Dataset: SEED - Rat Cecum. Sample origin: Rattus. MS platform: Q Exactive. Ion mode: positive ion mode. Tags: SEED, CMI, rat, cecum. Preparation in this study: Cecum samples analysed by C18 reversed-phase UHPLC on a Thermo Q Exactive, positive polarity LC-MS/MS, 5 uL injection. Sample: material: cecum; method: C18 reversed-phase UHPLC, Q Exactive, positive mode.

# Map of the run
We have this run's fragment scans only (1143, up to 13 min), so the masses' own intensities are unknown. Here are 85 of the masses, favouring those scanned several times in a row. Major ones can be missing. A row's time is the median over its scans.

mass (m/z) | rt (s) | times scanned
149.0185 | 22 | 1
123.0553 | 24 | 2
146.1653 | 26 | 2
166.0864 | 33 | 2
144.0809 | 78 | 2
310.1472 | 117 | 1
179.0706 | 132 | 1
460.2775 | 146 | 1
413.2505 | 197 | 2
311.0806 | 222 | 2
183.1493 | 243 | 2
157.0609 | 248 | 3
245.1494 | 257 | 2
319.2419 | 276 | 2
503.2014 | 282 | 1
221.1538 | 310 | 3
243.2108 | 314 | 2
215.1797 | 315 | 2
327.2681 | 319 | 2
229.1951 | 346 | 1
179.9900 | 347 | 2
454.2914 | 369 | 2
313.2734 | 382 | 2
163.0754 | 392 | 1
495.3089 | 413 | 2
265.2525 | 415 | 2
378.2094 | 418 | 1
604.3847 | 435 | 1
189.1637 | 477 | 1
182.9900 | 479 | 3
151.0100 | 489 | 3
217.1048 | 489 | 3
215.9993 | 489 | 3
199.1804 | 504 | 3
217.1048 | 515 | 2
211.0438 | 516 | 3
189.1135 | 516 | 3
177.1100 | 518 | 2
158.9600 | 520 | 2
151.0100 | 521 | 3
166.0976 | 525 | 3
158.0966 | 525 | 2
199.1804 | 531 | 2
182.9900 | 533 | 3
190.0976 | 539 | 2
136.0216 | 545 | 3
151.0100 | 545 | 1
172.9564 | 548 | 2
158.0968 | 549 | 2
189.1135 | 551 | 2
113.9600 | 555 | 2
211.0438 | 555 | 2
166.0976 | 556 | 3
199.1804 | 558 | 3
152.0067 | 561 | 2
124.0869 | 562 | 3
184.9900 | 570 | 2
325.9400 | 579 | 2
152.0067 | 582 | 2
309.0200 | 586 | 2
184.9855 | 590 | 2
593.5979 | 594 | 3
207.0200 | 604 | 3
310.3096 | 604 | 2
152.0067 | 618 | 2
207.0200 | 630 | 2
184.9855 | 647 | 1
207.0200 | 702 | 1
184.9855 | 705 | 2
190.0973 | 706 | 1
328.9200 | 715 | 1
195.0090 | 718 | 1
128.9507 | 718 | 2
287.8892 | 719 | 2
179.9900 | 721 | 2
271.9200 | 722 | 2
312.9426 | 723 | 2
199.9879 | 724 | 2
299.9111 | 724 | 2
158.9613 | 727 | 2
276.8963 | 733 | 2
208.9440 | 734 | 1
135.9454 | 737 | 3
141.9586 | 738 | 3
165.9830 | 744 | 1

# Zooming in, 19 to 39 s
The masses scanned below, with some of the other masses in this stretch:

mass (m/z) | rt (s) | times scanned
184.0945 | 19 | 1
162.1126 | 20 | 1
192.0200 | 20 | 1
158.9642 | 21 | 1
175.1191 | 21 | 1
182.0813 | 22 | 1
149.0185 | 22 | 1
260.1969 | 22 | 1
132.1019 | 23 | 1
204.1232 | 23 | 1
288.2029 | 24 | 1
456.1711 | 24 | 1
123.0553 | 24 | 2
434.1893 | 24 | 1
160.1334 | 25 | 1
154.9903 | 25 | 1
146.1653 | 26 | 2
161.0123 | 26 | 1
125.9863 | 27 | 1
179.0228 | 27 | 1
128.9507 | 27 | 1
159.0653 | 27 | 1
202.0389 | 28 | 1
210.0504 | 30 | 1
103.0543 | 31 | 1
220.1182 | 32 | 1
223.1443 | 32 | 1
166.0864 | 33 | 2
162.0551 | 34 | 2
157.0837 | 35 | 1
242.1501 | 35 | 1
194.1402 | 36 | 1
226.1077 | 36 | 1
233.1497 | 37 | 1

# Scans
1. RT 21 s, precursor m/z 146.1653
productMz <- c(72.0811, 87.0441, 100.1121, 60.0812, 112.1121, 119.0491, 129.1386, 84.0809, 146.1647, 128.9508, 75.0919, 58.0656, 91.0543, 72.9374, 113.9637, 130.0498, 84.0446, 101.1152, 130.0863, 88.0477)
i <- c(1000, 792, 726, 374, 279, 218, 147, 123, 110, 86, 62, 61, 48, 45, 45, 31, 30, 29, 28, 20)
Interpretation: [M+H]+ of C7H19N3; best candidate, uncertain: spermidine, NCCCCNCCCN. Confidence 0.65. Likely class: Organonitrogen compounds.
Structure candidates for C7H19N3 [M+H]+, most likely first: spermidine, NCCCCNCCCN: 65%; something else: 35%
Assigned peaks: 146.1647 precursor; 129.1386 C7H17N2+; 100.1121 C6H14N+; 75.0919 C3H11N2+; 72.0811 C4H10N+; 60.0812 C3H10N+; 58.0656 C3H8N+

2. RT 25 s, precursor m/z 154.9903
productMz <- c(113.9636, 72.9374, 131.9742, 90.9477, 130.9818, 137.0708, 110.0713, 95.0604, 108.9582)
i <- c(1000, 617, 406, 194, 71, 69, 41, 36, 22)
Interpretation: Likely inorganic or metal-containing ion. Confidence 0.80.

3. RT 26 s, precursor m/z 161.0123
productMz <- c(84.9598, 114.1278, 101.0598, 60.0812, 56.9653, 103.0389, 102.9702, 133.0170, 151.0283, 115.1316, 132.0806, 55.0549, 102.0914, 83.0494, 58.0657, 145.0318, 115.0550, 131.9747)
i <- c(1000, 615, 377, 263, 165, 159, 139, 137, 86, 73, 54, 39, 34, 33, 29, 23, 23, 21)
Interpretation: Probably not a sample metabolite as such: calcium adduct ion, CaC4H9O4+. Confidence 0.59.

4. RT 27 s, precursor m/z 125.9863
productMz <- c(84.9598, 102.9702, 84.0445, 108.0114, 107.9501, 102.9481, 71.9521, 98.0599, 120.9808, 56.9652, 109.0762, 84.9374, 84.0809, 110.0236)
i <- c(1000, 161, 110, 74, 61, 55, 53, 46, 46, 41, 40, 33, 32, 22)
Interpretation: Probably not a sample metabolite as such: calcium adduct ion, CaC3H4NO2+. Confidence 0.65.

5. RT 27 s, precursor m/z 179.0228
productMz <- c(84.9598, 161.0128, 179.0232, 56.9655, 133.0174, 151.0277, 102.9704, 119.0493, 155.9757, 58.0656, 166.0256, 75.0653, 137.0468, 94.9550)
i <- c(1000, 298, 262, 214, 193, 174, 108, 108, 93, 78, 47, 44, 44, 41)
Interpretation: Probably not a sample metabolite as such: calcium adduct ion, CaC4H11O5+. Confidence 0.89.

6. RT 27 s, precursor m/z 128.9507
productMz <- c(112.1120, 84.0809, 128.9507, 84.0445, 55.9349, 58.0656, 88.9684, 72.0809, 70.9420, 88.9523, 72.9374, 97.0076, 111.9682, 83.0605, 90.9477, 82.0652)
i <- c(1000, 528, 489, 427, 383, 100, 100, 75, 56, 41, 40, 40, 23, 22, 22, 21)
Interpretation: Unknown.

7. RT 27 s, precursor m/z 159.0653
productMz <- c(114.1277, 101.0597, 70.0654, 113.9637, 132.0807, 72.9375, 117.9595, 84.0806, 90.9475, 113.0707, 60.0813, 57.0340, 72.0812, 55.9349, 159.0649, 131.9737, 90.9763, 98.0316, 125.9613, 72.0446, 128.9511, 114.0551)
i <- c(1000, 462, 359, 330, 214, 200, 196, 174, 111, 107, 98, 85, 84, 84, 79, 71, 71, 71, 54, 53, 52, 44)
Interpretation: Low-mass fragments fit 113.0707 C5H9N2O+, 101.0597 C5H9O2+, 57.0340 C3H5O+.

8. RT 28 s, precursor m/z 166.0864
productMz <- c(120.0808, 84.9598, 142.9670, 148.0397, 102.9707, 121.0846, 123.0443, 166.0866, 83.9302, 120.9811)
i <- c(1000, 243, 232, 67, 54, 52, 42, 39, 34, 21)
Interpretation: [M+H]+ of C9H11NO2, probably Phenylalanine, NC(Cc1ccccc1)C(=O)O. A better scan would help confirm this. Confidence 0.81.
Structure candidates for C9H11NO2 [M+H]+, most likely first: Phenylalanine, NC(Cc1ccccc1)C(=O)O: 81%; something else: 19%
Assigned peaks: 166.0866 precursor; 123.0443 C7H7O2+; 120.0808 C8H10N+ phenylalanine immonium

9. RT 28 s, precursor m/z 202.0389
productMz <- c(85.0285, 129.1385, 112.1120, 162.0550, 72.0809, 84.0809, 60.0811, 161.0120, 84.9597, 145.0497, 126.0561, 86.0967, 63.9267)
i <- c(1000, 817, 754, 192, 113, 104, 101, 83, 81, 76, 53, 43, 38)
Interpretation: Low-mass fragments fit 85.0285 C4H5O2+, 60.0811 C3H10N+. Possible markers: 85.0285 (the acylcarnitine marker).

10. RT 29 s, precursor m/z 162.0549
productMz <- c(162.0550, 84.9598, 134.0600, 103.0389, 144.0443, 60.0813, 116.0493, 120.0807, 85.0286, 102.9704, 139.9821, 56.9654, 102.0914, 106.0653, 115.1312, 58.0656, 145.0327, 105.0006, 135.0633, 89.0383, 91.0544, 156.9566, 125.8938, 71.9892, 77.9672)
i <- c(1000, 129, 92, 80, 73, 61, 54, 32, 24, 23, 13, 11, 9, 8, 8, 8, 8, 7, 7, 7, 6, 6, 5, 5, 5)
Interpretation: Likely formula C9H7NO2 ([M+H]+, ion C9H8NO2+).

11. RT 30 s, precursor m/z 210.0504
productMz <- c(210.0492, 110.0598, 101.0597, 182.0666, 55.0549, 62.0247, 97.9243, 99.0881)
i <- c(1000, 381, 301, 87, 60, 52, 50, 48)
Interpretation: Elutes with scan 8, and the two masses fit one molecule, C9H11NO2, as [M+H]+ there and [M+2Na-H]+ here. Without that clue: Low-mass fragments fit 110.0598 C6H8NO+, 55.0549 C4H7+.

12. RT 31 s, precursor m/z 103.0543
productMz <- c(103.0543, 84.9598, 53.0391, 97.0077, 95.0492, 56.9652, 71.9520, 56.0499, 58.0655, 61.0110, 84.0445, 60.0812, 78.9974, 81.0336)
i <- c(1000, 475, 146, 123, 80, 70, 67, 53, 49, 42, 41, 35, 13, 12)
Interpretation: Ion formula C8H7+; adduct and structure open. A better scan would help confirm this.

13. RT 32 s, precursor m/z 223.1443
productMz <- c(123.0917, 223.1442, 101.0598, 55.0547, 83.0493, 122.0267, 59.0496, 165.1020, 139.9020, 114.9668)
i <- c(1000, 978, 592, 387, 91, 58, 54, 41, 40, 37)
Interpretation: Ion formula probably C12H19N2O2+. Confidence 0.84.
Assigned peaks: 223.1442 precursor; 165.1020 C9H13N2O+; 123.0917 C7H11N2+; 101.0598 C5H9O2+; 83.0493 C5H7O+; 59.0496 C3H7O+; 55.0547 C4H7+

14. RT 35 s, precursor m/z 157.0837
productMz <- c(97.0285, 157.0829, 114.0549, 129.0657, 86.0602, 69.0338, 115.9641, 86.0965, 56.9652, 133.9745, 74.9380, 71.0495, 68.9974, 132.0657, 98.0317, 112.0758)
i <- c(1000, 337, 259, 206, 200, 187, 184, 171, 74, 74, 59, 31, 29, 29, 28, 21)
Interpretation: Low-mass fragments fit 129.0657 C5H9N2O2+, 114.0549 C5H8NO2+, 97.0285 C5H5O2+, 86.0602 C4H8NO+.

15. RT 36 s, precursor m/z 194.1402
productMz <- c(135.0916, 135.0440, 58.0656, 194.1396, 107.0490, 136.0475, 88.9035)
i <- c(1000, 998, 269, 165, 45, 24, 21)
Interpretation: Likely formula C9H15N5 ([M+H]+, ion C9H16N5+). Confidence 0.90.
Assigned peaks: 194.1396 precursor; 135.0916 C8H11N2+; 58.0656 C3H8N+

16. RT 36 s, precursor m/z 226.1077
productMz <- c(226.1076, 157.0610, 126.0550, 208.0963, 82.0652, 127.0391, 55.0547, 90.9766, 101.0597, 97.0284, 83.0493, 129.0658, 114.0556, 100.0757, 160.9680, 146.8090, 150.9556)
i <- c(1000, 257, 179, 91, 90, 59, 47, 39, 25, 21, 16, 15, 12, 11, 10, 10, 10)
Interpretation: Ion formula probably C11H16NO4+. Confidence 0.63.
Structure candidates for C11H15NO4 [M+H]+, most likely first: 5-(3-hydroxy-2-methyl-4-oxo-1-pyridinyl)pentanoic acid, Cc1c(O)c(=O)ccn1CCCCC(=O)O: 35%; something else: 65%
Assigned peaks: 226.1076 precursor; 208.0963 C11H14NO3+; 127.0391 C6H7O3+; 126.0550 C6H8NO2+; 114.0556 C5H8NO2+; 101.0597 C5H9O2+; 100.0757 C5H10NO+; 97.0284 C5H5O2+; 83.0493 C5H7O+; 82.0652 C5H8N+; 55.0547 C4H7+

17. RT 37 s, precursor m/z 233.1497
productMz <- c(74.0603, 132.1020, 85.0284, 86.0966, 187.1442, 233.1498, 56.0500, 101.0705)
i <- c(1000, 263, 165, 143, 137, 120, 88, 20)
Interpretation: Likely formula C10H20N2O4 ([M+H]+, ion C10H21N2O4+). Confidence 0.98. Likely class: Carboxylic acids and derivatives.
Assigned peaks: 233.1498 precursor; 187.1442 C9H19N2O2+; 132.1020 C6H14NO2+; 86.0966 C5H12N+; 85.0284 C4H5O2+; 74.0603 C3H8NO+; 56.0500 C3H6N+

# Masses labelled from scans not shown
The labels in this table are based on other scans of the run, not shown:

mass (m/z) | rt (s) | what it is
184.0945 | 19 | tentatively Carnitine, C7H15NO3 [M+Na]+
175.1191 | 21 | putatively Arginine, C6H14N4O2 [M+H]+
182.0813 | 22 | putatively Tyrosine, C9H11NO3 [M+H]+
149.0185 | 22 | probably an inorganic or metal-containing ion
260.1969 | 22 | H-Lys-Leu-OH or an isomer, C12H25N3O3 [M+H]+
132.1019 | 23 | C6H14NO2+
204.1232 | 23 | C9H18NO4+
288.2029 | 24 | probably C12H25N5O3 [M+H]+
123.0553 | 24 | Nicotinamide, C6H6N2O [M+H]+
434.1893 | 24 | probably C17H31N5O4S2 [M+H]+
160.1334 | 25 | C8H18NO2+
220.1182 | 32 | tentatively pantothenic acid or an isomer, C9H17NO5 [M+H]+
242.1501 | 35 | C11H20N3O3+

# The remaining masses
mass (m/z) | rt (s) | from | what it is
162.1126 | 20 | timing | probably [M+H]+ of the molecule that gives 184.0945 (tentatively Carnitine)
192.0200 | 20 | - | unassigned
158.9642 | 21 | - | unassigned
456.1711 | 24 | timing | probably [M+Na]+ of the molecule that gives 434.1893 (C17H31N5O4S2)
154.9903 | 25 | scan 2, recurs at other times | probably an inorganic or metal-containing ion (perhaps background, or a peak's tail)
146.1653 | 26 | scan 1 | tentatively spermidine, C7H19N3 [M+H]+
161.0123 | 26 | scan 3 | probably a calcium adduct ion
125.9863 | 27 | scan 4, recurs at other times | probably a calcium adduct ion (perhaps background, or a peak's tail)
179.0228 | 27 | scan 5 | probably a calcium adduct ion
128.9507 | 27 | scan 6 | unassigned
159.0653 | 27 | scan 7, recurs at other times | unassigned (perhaps background, or a peak's tail)
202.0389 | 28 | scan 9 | unassigned
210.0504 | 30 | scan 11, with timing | probably [M+2Na-H]+ of the molecule that gives 166.0864 (likely Phenylalanine)
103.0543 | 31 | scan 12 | probably C8H7+
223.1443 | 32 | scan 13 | tentatively C12H19N2O2+
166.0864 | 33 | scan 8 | likely Phenylalanine, C9H11NO2 [M+H]+
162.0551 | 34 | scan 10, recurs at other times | probably C9H7NO2 [M+H]+ (perhaps background, or a peak's tail)
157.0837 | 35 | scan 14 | unassigned
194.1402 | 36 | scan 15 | probably C9H15N5 [M+H]+
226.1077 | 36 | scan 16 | tentatively C11H16NO4+
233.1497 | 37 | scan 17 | probably C10H20N2O4 [M+H]+

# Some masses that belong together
- At 19 s, 2 masses probably come from one molecule, tentatively Carnitine (C7H15NO3): 184.0945 [M+Na]+ and 162.1126 [M+H]+.
- At 24 s, 2 masses probably come from one molecule, C17H31N5O4S2: 434.1893 [M+H]+ and 456.1711 [M+Na]+.
- At 33 s, 2 masses probably come from one molecule, likely Phenylalanine (C9H11NO2): 166.0864 [M+H]+ and 210.0504 [M+2Na-H]+.